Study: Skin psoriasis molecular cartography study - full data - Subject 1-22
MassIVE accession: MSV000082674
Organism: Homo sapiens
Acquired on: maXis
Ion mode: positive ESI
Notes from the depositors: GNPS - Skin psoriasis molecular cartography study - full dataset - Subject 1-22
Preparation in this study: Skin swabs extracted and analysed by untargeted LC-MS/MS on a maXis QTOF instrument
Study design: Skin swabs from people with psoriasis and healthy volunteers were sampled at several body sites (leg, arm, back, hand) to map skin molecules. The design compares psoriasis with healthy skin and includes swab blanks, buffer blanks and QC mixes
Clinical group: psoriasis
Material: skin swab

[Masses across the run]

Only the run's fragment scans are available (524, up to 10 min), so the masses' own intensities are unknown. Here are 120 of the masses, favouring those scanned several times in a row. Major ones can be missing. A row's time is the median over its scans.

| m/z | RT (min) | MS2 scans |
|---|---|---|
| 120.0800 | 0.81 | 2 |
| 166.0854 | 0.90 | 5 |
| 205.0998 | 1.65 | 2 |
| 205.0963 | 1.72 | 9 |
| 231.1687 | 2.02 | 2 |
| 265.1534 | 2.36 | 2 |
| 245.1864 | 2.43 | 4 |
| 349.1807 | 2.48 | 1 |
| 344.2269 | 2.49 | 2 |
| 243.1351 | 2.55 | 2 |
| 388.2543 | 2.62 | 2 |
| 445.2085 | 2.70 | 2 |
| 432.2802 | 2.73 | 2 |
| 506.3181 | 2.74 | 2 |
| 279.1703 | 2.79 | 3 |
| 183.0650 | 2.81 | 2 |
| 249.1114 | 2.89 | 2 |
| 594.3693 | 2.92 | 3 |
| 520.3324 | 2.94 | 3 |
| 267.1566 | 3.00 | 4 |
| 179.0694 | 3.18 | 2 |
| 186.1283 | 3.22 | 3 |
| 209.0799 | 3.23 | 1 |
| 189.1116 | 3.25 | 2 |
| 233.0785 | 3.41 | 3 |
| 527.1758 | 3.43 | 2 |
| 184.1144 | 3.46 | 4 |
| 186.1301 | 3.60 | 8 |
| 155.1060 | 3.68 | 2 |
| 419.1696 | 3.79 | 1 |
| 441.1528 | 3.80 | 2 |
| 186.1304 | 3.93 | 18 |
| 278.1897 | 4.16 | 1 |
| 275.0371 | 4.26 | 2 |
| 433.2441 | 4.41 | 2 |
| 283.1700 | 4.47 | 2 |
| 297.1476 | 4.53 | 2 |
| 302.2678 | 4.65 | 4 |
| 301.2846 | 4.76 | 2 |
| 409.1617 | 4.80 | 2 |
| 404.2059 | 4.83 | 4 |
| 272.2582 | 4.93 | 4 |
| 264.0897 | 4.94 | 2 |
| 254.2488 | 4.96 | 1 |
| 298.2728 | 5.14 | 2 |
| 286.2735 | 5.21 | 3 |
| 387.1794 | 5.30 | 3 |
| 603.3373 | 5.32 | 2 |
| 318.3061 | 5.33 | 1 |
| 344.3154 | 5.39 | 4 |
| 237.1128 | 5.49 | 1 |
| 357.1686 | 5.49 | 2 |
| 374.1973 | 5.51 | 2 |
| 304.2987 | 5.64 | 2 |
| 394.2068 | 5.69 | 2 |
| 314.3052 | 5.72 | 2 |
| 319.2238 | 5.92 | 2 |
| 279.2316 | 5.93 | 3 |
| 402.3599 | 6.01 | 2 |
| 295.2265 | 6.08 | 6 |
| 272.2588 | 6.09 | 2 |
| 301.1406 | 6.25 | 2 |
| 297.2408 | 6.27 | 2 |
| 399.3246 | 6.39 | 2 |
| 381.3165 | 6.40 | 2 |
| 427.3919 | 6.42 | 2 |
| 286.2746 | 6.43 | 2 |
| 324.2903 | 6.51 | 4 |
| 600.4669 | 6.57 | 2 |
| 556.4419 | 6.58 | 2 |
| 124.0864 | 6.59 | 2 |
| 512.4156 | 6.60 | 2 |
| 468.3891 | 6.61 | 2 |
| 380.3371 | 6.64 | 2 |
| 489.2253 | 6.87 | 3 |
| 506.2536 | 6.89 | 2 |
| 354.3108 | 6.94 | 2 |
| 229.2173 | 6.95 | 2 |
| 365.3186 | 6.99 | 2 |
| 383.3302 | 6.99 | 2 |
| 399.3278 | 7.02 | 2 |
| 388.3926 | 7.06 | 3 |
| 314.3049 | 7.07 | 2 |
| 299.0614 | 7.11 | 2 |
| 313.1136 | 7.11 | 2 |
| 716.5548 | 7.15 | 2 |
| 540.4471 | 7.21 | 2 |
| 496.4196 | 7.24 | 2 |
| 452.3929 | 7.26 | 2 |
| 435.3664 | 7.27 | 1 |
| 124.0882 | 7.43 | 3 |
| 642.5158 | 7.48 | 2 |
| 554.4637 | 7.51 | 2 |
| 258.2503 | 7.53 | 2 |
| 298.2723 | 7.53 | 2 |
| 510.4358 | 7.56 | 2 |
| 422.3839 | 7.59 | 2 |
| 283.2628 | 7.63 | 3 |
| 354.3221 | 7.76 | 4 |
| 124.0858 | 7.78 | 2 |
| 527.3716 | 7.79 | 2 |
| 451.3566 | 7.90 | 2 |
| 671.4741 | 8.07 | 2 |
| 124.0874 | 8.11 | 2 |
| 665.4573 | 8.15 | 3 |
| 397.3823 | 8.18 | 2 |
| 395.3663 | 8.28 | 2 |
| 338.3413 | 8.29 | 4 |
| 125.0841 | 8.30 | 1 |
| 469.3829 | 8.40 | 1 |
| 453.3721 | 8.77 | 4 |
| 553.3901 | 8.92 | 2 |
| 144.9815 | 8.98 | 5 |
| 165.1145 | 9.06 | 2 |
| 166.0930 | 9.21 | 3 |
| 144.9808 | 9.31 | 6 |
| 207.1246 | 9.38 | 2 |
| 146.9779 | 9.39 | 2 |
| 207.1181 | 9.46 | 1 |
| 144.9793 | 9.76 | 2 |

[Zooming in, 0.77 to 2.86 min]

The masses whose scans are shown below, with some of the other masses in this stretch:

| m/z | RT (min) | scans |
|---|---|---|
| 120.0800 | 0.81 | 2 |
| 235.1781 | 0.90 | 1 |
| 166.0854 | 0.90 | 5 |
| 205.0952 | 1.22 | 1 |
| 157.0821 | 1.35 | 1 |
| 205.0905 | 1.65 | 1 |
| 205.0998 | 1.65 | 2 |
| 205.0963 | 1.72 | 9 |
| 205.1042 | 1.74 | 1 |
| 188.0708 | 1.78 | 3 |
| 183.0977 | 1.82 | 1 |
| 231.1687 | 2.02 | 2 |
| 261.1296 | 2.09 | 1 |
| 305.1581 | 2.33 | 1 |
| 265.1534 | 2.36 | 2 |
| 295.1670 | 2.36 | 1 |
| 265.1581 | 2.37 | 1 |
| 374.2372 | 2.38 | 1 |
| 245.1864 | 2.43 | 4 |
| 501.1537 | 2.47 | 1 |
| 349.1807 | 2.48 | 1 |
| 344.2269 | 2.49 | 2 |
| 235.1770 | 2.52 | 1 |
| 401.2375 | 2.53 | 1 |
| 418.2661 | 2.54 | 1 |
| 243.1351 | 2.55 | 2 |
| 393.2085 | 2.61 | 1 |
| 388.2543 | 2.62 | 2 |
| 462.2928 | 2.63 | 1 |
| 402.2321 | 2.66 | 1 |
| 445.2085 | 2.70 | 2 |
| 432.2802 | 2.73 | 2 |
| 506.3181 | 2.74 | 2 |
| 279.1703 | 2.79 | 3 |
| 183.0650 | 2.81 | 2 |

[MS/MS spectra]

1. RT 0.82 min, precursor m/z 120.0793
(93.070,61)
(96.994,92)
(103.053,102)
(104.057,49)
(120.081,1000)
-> Assigned product ions: 103.053 C8H7+, 93.070 C7H9+. The ion is C8H10N+. Estimated probability 0.92.

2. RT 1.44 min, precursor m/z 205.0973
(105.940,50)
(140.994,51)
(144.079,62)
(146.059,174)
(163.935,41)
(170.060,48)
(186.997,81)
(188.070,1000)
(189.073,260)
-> Mass differences fit NH3 to 188.070. Formula candidates: C11H13N2O2+ 0.97. If right, neutral C11H12N2O2, [M+H]+. Assuming C11H13N2O2+: fragment formulas: 188.070 C11H10NO2+, 170.060 C11H8NO+, 146.059 C9H8NO+. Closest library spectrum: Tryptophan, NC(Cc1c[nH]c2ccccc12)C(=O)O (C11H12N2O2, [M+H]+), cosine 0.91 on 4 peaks; too weak to name it.

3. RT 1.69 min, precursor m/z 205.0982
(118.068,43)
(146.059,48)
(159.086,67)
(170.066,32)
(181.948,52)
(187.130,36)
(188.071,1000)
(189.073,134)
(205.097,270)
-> Mass differences fit NH3 to 188.071. C11H13N2O2+; most likely C11H12N2O2 as [M+H]+. No structure assigned. A better scan would help confirm this. Estimated probability 0.89.
Chance of each structure for C11H12N2O2 [M+H]+:
Tryptophan, NC(Cc1c[nH]c2ccccc12)C(=O)O 33%
2-(1H-indol-3-ylmethylamino)acetic acid, O=C(O)CNCc1c[nH]c2ccccc12 16%
something else 51%

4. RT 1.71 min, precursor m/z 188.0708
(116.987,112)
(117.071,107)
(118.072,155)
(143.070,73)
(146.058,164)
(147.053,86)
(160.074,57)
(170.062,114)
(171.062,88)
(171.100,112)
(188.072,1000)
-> Comes out with scan 3, and together they fit one molecule, C11H12N2O2, as [M+H]+ there and [M+H-NH3]+ here. So this ion is probably C11H10NO2+.

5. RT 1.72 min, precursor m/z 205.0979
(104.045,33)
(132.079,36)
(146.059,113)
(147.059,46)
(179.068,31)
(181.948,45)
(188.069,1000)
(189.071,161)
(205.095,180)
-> C11H13N2O2+; most likely C11H12N2O2 as [M+H]+. No structure assigned. A better scan would help confirm this. Estimated probability 0.92.
Chance of each structure for C11H12N2O2 [M+H]+:
2-(1H-indol-3-ylmethylamino)acetic acid, O=C(O)CNCc1c[nH]c2ccccc12 12%
Tryptophan, NC(Cc1c[nH]c2ccccc12)C(=O)O 12%
Isotryptophan, NC(Cc1cc2ccccc2[nH]1)C(=O)O 7%
something else 69%

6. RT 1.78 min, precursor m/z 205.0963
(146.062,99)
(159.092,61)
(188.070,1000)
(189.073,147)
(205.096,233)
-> Mass differences fit NH3 to 188.070. Tentatively Tryptophan, NC(Cc1c[nH]c2ccccc12)C(=O)O (C11H12N2O2, [M+H]+). A better scan would help confirm this. Estimated probability 0.68.
Chance of each structure for C11H12N2O2 [M+H]+:
Tryptophan, NC(Cc1c[nH]c2ccccc12)C(=O)O 68%
something else 32%

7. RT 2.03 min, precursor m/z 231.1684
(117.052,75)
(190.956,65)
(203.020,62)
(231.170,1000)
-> Tentative composition C11H23N2O3+. A better scan would help confirm this.

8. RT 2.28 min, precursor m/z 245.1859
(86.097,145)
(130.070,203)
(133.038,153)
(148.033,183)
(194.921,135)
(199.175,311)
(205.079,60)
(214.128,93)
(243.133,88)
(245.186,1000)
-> The ion is C12H25N2O3+. A better scan would help confirm this.

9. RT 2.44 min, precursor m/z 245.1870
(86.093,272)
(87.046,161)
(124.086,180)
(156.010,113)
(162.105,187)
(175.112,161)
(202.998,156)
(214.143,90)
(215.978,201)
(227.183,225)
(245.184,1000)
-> The ion is C12H25N2O3+. A better scan would help confirm this.

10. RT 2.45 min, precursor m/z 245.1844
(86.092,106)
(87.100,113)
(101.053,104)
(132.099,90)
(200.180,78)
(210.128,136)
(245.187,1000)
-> The ion is C12H25N2O3+. A better scan would help confirm this.

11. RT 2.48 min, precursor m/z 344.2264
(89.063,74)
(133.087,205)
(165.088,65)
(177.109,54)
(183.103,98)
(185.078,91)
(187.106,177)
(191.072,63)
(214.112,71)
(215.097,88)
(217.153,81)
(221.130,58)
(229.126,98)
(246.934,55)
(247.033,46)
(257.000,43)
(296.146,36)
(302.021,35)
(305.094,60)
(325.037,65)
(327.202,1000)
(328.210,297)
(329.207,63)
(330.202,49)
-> Mass differences fit NH3 to 327.202. Likely heptaethylene glycol, OCCOCCOCCOCCOCCOCCOCCO (C14H30O8, [M+NH4]+). A better scan would help confirm this. Estimated probability 0.88.
Chance of each structure for C14H30O8 [M+NH4]+:
heptaethylene glycol, OCCOCCOCCOCCOCCOCCOCCO 88%
something else 12%

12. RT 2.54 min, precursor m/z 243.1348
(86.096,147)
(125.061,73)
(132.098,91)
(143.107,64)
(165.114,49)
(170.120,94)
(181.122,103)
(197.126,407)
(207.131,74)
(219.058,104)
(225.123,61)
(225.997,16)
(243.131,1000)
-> Mass differences fit H2O to 225.123. Small ions: 86.096 C5H12N+.

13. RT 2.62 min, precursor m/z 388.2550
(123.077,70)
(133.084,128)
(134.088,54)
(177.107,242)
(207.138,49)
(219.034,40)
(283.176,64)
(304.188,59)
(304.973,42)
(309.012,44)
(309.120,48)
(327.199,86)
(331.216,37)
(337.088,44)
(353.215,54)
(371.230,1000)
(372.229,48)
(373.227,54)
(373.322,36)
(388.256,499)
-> Mass differences fit NH3 to 371.230. Likely Octaethylene glycol, OCCOCCOCCOCCOCCOCCOCCOCCO (C16H34O9, [M+NH4]+). A better scan would help confirm this. Estimated probability 0.85.
Chance of each structure for C16H34O9 [M+NH4]+:
Octaethylene glycol, OCCOCCOCCOCCOCCOCCOCCOCCO 85%
something else 15%

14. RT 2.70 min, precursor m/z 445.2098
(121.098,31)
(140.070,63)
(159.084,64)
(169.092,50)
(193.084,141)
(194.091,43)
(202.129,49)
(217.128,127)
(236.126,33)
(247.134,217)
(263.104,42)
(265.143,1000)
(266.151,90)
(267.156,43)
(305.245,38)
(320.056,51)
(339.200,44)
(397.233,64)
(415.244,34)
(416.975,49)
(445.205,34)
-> C21H33O10+; most likely C21H32O10 as [M+H]+. No structure assigned. A better scan would help confirm this. Estimated probability 0.74.

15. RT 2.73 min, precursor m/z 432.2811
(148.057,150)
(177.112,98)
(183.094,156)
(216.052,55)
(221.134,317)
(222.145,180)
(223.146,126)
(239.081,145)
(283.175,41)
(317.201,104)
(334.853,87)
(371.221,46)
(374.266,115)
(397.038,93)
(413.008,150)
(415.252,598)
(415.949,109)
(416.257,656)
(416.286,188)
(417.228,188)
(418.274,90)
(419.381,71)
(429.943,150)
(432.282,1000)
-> Mass differences fit NH3 to 415.252. Tentative composition C18H42NO10+. A better scan would help confirm this.

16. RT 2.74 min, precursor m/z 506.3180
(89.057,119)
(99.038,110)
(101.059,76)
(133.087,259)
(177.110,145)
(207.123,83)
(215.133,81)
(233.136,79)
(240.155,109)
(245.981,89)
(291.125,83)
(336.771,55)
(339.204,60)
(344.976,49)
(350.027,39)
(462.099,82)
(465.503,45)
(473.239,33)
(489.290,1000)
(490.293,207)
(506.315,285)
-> Mass differences fit NH3 to 489.290. C21H48NO12+; most likely C21H44O12 as [M+NH4]+. No structure assigned. A better scan would help confirm this. Estimated probability 0.90.
Chance of each structure for C21H44O12 [M+NH4]+:
OCCOCCOCCOCCOCCOCC(O)COCCOCCOCCOCCO (in silico) 5%
OCCOCCOCCOCCOCCOCCOCC(O)COCCOCCOCCO (in silico) 5%
something else 90%

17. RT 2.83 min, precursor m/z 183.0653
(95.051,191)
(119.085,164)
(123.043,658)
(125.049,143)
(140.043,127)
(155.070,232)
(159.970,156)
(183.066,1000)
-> Mass differences fit CO to 155.070, C2H4O2 to 123.043. Tentatively Syringaldehyde, COc1cc(C=O)cc(OC)c1O (C9H10O4, [M+H]+). Estimated probability 0.68.
Chance of each structure for C9H10O4 [M+H]+:
Syringaldehyde, COc1cc(C=O)cc(OC)c1O 68%
something else 32%

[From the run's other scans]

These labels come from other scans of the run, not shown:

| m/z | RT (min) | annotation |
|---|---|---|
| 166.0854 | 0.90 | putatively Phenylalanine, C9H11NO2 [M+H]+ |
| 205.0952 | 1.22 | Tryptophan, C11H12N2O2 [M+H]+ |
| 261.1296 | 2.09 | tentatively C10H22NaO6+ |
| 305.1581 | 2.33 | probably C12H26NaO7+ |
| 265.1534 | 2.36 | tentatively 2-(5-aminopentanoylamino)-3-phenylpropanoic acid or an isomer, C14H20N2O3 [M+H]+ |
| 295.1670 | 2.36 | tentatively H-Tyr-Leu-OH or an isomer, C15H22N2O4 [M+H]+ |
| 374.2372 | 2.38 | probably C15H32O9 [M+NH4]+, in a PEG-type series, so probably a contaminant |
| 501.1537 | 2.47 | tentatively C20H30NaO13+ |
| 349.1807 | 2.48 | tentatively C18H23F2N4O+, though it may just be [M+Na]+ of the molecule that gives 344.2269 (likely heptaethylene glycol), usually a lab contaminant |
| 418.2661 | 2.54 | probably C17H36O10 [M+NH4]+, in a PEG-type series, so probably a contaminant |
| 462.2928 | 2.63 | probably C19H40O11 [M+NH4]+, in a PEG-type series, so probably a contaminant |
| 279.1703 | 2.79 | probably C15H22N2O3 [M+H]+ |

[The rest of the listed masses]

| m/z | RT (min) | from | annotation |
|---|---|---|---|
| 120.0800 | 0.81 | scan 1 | C8H10N+ |
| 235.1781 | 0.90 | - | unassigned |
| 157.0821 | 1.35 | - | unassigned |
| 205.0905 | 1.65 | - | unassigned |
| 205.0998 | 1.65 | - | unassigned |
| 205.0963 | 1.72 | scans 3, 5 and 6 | tentatively Tryptophan, C11H12N2O2 [M+H]+ |
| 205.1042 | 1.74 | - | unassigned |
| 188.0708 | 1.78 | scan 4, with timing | probably [M+H-NH3]+ of the molecule that gives 205.0963 (tentatively Tryptophan) |
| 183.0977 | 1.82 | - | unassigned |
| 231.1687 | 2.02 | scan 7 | tentatively C11H23N2O3+ |
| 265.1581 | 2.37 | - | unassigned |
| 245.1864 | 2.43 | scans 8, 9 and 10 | probably C12H25N2O3+ |
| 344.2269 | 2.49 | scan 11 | likely heptaethylene glycol, C14H30O8 [M+NH4]+, usually a lab contaminant |
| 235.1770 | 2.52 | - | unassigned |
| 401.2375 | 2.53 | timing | probably [M+H]+ of the molecule that gives 418.2661 (C17H36O10), in a PEG-type series, so probably a contaminant |
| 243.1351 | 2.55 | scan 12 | unassigned |
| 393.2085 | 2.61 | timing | probably [M+Na]+ of the molecule that gives 388.2543 (likely Octaethylene glycol), usually a lab contaminant |
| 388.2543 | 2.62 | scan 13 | likely Octaethylene glycol, C16H34O9 [M+NH4]+, usually a lab contaminant |
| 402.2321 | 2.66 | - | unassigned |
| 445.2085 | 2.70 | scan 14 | probably C21H32O10 [M+H]+ |
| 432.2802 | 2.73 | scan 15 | tentatively C18H42NO10+ |
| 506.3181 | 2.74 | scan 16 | probably C21H44O12 [M+NH4]+, in a PEG-type series, so probably a contaminant |
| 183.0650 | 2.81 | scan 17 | tentatively Syringaldehyde, C9H10O4 [M+H]+ |

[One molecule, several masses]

- At 1.72 min, 2 masses probably come from one molecule, tentatively Tryptophan (C11H12N2O2): 205.0963 [M+H]+ and 188.0708 [M+H-NH3]+.
- At 2.54 min, 2 masses probably come from one molecule, C17H36O10, in a PEG-type series, so probably a contaminant: 418.2661 [M+NH4]+ and 401.2375 [M+H]+.
- At 2.62 min, 2 masses probably come from one molecule, likely Octaethylene glycol (C16H34O9), usually a lab contaminant: 388.2543 [M+NH4]+ and 393.2085 [M+Na]+.